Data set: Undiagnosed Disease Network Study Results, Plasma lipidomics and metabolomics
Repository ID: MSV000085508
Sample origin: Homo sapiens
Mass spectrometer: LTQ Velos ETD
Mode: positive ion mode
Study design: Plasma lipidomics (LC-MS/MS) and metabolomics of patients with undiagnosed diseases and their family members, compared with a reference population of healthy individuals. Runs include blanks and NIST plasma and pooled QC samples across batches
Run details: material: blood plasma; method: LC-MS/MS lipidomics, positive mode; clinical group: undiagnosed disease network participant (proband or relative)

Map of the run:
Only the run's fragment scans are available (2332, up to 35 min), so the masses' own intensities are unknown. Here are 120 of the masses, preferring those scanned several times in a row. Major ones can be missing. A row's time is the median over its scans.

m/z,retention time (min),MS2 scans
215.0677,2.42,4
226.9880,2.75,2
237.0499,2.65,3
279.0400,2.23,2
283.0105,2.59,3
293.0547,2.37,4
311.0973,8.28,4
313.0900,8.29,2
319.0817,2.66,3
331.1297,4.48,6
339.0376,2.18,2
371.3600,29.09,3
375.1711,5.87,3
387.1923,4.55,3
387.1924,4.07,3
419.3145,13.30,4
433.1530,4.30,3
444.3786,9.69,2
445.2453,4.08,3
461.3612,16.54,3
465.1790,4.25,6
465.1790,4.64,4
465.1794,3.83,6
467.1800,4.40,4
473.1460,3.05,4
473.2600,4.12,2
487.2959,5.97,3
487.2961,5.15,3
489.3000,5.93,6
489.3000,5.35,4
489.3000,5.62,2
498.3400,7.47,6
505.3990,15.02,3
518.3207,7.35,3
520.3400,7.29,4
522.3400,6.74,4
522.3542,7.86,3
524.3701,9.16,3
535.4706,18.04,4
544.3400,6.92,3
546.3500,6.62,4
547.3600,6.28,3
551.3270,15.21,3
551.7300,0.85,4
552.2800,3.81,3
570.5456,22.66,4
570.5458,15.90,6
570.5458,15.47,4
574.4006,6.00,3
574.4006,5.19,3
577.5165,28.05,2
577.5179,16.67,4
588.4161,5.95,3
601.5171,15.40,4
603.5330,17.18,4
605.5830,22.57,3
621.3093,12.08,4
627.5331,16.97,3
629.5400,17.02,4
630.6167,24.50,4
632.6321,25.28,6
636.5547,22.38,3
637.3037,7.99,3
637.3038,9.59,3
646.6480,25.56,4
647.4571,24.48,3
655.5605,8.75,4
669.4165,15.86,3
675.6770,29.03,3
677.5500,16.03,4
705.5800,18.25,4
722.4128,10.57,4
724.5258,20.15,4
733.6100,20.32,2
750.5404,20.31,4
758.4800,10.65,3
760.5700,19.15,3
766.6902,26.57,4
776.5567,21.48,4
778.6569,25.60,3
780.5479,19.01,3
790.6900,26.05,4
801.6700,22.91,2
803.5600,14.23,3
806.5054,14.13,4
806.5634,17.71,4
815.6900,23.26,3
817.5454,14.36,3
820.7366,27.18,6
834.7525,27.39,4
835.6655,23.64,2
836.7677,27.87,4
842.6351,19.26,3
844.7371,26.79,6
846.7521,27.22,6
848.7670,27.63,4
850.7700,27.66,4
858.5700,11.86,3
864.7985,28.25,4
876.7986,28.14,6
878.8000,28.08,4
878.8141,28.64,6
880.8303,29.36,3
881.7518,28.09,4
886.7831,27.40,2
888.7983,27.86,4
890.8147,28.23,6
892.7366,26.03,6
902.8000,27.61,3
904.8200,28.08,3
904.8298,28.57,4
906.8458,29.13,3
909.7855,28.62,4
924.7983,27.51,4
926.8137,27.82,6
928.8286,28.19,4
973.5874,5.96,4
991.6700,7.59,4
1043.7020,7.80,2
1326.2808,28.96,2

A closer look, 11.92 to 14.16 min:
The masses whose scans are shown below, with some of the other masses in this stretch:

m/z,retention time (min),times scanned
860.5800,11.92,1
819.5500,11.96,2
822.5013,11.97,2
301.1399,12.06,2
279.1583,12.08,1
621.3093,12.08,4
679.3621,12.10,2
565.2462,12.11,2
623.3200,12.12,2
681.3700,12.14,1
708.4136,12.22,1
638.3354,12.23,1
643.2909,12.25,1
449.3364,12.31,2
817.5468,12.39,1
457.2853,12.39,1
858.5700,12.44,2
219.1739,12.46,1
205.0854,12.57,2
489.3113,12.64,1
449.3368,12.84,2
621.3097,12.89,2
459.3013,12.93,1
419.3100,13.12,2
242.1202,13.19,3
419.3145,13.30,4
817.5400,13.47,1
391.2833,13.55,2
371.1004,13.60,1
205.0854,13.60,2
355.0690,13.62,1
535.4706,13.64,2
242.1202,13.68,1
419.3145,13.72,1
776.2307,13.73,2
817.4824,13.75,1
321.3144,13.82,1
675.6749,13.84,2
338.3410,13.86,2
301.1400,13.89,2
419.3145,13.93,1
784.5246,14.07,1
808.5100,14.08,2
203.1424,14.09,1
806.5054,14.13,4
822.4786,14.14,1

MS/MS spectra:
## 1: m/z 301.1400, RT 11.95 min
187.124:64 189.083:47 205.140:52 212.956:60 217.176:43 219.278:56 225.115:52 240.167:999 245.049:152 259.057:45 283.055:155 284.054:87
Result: The ion is C16H22NaO4+. This scan alone may not settle the call.

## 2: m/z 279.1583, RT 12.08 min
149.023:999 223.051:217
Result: Ion C16H23O4+, likely [M+H]+ of C16H22O4; structure open.
Peaks: 149.023 = C8H5O3+ (C8H18O lost)

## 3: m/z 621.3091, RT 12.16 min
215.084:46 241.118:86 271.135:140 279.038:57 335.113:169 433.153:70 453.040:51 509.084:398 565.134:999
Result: The ion is C33H51O7P2+. This scan alone may not settle the call. Much of the strong signal is not assigned to this ion.

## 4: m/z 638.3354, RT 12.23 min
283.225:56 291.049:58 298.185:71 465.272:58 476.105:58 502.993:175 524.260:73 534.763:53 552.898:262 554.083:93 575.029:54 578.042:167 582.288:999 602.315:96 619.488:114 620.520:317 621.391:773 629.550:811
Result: Ion formula probably C33H54NO7P2+. This ion alone may not settle the call. Much of the strong signal is not assigned to this ion.

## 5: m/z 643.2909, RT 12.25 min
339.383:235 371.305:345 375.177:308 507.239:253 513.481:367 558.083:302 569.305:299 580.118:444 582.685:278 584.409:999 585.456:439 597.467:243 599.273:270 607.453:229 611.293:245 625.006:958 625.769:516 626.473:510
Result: The ion is C33H50NaO7P2+. This ion alone may not settle the call.

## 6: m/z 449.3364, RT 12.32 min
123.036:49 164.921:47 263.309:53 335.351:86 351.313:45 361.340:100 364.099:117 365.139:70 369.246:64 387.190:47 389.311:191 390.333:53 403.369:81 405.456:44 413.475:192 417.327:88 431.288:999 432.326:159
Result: Ion formula probably C26H45N2O4+. This scan alone may not settle the call. Much of the strong signal is not assigned to this ion.

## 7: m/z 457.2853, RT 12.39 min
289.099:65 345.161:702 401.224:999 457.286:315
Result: Ion C28H42O3P+, likely [M+H]+ of C28H41O3P; structure open.
Structure candidates for C28H41O3P [M+H]+, most likely first: CC(C)(C)c1cc(C(C)(C)C)c2op(O)oc3c(C(C)(C)C)cc(C(C)(C)C)cc3c2c1: 0.27; something else: 0.73
Peaks: 289.099 = C16H18O3P+ (C12H24 lost); 345.161 = C20H26O3P+ (C8H16 lost); 401.224 = C24H34O3P+ (C4H8 lost); 457.286 = C28H42O3P+ precursor

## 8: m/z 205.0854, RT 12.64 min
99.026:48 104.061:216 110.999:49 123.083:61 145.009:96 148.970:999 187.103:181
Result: Ion formula probably C12H13O3+. This scan alone may not settle the call. Much of the strong signal is not assigned to this ion.

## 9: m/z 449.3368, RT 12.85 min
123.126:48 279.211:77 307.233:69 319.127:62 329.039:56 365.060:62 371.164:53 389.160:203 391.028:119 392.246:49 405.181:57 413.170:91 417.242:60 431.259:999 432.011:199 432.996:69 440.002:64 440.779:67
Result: Ion formula probably C26H45N2O4+. This scan alone may not settle the call. Much of the strong signal is not assigned to this ion.

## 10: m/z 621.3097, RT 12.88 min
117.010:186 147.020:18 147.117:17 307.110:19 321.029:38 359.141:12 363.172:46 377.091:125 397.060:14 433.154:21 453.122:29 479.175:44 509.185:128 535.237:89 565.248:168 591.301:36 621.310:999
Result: Ion C33H51O7P2+, likely [M+H]+ of C33H50O7P2; structure open. This scan alone may not settle the call.
Structure candidates for C33H50O7P2 [M+H]+, most likely first: CC(C)(C)c1ccc(OP2OCC3(CO2)COP(=O)(Oc2ccc(C(C)(C)C)cc2C(C)(C)C)OC3)c(C(C)(C)C)c1: 0.29; CC(C)(C)c1ccc(OP2(=O)OCC3(CO2)COP(=O)(c2ccc(C(C)(C)C)cc2C(C)(C)C)OC3)c(C(C)(C)C)c1 (in silico): 0.03; something else: 0.68
Peaks: 147.020 = C5H8O3P+; 147.117 = C11H15+; 307.110 = C16H20O4P+; 321.029 = C11H15O7P2+; 359.141 = C20H24O4P+; 363.172 = C20H28O4P+; 377.091 = C15H23O7P2+; 397.060 = C17H19O7P2+; 433.154 = C19H31O7P2+ (C14H20 lost); 453.122 = C21H27O7P2+ (C12H24 lost); 479.175 = C24H33O6P2+ (C9H18O lost); 509.185 = C25H35O7P2+ (C8H16 lost); 535.237 = C28H41O6P2+ (C5H10O lost); 565.248 = C29H43O7P2+ (C4H8 lost); 591.301 = C32H49O6P2+ (CH2O lost); 621.310 = C33H51O7P2+ precursor

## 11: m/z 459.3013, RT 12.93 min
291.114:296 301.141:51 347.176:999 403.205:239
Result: Ion C28H44O3P+, likely [M+H]+ of C28H43O3P; structure open. Class: Benzene and substituted derivatives.
Structure candidates for C28H43O3P [M+H]+, most likely first: bis(2,4-ditert-butylphenyl) hydrogen phosphite, CC(C)(C)c1ccc(OP(O)Oc2ccc(C(C)(C)C)cc2C(C)(C)C)c(C(C)(C)C)c1: 0.24; CC(C)(C)CC(C)(C)c1ccc(OP(O)Oc2ccc(C(C)(C)CC(C)(C)C)cc2)cc1: 0.05; bis(3,4-ditert-butylphenyl) hydrogen phosphite, CC(C)(C)c1ccc(OP(O)Oc2ccc(C(C)(C)C)c(C(C)(C)C)c2)cc1C(C)(C)C: 0.05; bis(4-tert-butylphenyl) 2-ethylhexyl phosphite, CCCCC(CC)COP(Oc1ccc(C(C)(C)C)cc1)Oc1ccc(C(C)(C)C)cc1: 0.04; bis(2,6-ditert-butylphenyl) hydrogen phosphite, CC(C)(C)c1cccc(C(C)(C)C)c1OP(O)Oc1c(C(C)(C)C)cccc1C(C)(C)C: 0.04; something else: 0.58
Peaks: 291.114 = C16H20O3P+ (C12H24 lost); 347.176 = C20H28O3P+ (C8H16 lost)

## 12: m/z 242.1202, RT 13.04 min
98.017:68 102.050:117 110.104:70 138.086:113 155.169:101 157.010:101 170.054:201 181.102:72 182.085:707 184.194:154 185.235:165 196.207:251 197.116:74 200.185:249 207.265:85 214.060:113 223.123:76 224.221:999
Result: Ion formula probably C12H20NO2S+. This scan alone may not settle the call. Much of the strong signal is not assigned to this ion.

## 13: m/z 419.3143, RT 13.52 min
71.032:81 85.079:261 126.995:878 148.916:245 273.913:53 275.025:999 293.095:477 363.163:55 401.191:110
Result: The ion is C26H43O4+. This scan alone may not settle the call. Much of the strong signal is not assigned to this ion.

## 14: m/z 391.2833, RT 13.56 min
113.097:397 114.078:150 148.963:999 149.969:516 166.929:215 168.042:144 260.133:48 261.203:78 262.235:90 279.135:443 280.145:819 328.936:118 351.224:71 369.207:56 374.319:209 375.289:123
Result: Ion formula probably C24H39O4+. Much of the strong signal is not assigned to this ion.

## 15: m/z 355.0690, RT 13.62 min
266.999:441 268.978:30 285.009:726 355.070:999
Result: Likely siloxane background ion.

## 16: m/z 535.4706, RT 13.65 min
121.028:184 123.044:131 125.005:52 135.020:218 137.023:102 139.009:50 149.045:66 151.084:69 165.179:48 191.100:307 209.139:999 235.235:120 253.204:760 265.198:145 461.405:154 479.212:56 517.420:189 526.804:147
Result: The ion is C34H63O4+. This scan alone may not settle the call. Much of the strong signal is not assigned to this ion.

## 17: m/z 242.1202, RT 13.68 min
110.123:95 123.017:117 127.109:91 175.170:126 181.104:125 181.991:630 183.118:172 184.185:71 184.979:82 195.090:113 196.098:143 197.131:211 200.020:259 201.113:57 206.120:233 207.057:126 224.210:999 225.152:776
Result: Ion formula probably C12H20NO2S+. This scan alone may not settle the call. Much of the strong signal is not assigned to this ion.

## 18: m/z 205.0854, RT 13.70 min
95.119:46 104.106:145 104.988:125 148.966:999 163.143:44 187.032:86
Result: Ion formula probably C12H13O3+. This scan alone may not settle the call. Much of the strong signal is not assigned to this ion.

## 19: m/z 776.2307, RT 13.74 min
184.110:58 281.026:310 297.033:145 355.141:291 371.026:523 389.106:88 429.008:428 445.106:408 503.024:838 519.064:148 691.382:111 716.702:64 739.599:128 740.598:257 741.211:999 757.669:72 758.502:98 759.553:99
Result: Likely siloxane background ion. This scan alone may not settle the call.

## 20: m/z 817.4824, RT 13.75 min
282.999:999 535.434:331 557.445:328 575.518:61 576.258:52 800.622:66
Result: Ion C40H75NaO13P+, likely [M+Na]+ of C40H75O13P; structure open. This scan alone may not settle the call.

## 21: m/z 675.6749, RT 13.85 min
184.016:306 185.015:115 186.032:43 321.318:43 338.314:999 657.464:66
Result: The ion is C44H87N2O2+. This scan alone may not settle the call. Much of the strong signal is not assigned to this ion.

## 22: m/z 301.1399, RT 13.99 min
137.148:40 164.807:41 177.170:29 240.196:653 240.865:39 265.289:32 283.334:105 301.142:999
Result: Ion formula probably C16H22NaO4+. This scan alone may not settle the call.

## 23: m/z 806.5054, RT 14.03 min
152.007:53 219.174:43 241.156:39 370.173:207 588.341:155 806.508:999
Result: [M+Na]+ of C48H69N3O6; a weak lead is CC(C)Cc1cc(Cn2c(=O)n(Cc3cc(CC(C)C)c(O)c(C(C)(C)C)c3)c(=O)n(Cc3cc(CC(C)C)c(O)c(C(C)(C)C)c3)c2=O)cc(C(C)(C)C)c1O or something close to it.
Peaks: 152.007 = C3H3N3NaO3+; 219.174 = C15H23O+; 241.156 = C15H22NaO+; 370.173 = C18H25N3NaO4+; 806.508 = C48H69N3NaO6+ precursor

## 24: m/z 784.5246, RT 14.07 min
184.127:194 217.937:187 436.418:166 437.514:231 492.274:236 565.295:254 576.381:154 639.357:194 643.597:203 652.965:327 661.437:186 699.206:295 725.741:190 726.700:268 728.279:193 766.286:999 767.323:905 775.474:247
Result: Appears at about the same time as scan 23, and together they fit one molecule, C48H69N3O6, as [M+Na]+ there and [M+H]+ here. The ion is then C48H70N3O6+.

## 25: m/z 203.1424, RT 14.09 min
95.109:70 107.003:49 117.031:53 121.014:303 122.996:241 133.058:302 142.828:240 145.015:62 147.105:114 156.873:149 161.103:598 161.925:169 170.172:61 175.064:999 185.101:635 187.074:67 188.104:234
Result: Ion formula probably C14H19O+. May be an in-source fragment. Much of the strong signal is not assigned to this ion.

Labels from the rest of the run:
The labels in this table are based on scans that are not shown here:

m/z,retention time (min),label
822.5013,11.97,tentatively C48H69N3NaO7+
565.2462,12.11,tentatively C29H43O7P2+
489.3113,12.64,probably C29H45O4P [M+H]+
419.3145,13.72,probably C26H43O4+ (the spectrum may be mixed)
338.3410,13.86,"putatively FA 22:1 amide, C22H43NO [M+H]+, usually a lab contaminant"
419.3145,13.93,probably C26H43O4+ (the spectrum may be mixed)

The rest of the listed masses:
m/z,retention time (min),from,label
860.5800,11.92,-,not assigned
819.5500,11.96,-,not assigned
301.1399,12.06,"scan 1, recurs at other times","probably C16H22NaO4+ (perhaps background, or a peak's tail)"
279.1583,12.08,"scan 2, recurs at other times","probably C16H22O4 [M+H]+ (perhaps background, or a peak's tail)"
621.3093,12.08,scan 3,probably C33H51O7P2+ (the spectrum may be mixed)
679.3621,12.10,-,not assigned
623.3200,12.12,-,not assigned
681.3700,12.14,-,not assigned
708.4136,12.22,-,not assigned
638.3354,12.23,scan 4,tentatively C33H54NO7P2+ (the spectrum may be mixed)
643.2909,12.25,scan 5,probably C33H50NaO7P2+
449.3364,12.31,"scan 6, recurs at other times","tentatively C26H45N2O4+ (the spectrum may be mixed) (perhaps background, or a peak's tail)"
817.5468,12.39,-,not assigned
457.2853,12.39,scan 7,probably C28H41O3P [M+H]+
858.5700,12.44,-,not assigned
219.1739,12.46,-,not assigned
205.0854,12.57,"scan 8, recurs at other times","tentatively C12H13O3+ (the spectrum may be mixed) (perhaps background, or a peak's tail)"
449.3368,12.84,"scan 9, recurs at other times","tentatively C26H45N2O4+ (the spectrum may be mixed) (perhaps background, or a peak's tail)"
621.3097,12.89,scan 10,probably C33H50O7P2 [M+H]+
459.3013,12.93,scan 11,probably C28H43O3P [M+H]+
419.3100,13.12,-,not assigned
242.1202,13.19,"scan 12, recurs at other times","tentatively C12H20NO2S+ (the spectrum may be mixed) (perhaps background, or a peak's tail)"
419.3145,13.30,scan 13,probably C26H43O4+ (the spectrum may be mixed)
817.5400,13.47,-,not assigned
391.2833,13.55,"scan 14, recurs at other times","tentatively C24H39O4+ (the spectrum may be mixed) (perhaps background, or a peak's tail)"
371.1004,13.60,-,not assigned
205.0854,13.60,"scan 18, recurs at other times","tentatively C12H13O3+ (the spectrum may be mixed) (perhaps background, or a peak's tail)"
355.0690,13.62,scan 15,probably a siloxane background ion
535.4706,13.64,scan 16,probably C34H63O4+ (the spectrum may be mixed)
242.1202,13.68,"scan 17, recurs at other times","tentatively C12H20NO2S+ (the spectrum may be mixed) (perhaps background, or a peak's tail)"
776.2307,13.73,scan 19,probably a siloxane background ion
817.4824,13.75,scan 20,probably C40H75O13P [M+Na]+
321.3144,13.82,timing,"probably [M+H-NH3]+ of the molecule that gives 338.3410 (putatively FA 22:1 amide), usually a lab contaminant"
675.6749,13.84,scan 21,probably C44H87N2O2+ (the spectrum may be mixed)
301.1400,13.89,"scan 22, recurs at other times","tentatively C16H22NaO4+ (perhaps background, or a peak's tail)"
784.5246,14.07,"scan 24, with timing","probably [M+H]+ of the molecule that gives 806.5054 (C48H69N3O6), usually a lab contaminant"
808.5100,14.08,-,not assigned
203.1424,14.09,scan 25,tentatively C14H19O+ (the spectrum may be mixed)
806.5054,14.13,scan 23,"tentatively CC(C)Cc1cc(Cn2c(=O)n(Cc3cc(CC(C)C)c(O)c(C(C)(C)C)c3)c(=O)n(Cc3cc(CC(C)C)c(O)c(C(C)(C)C)c3)c2=O)cc(C(C)(C)C)c1O or an isomer, C48H69N3O6 [M+Na]+, usually a lab contaminant"
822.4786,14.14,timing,"probably [M+K]+ of the molecule that gives 806.5054 (C48H69N3O6), usually a lab contaminant"

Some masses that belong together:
- At 13.86 min, 2 masses probably come from one molecule, putatively FA 22:1 amide (C22H43NO), usually a lab contaminant: 338.3410 [M+H]+ and 321.3144 [M+H-NH3]+.
- At 14.13 min, 3 masses probably come from one molecule, tentatively CC(C)Cc1cc(Cn2c(=O)n(Cc3cc(CC(C)C)c(O)c(C(C)(C)C)c3)c(=O)n(Cc3cc(CC(C)C)c(O)c(C(C)(C)C)c3)c2=O)cc(C(C)(C)C)c1O or an isomer (C48H69N3O6), usually a lab contaminant: 806.5054 [M+Na]+, 784.5246 [M+H]+ and 822.4786 [M+K]+.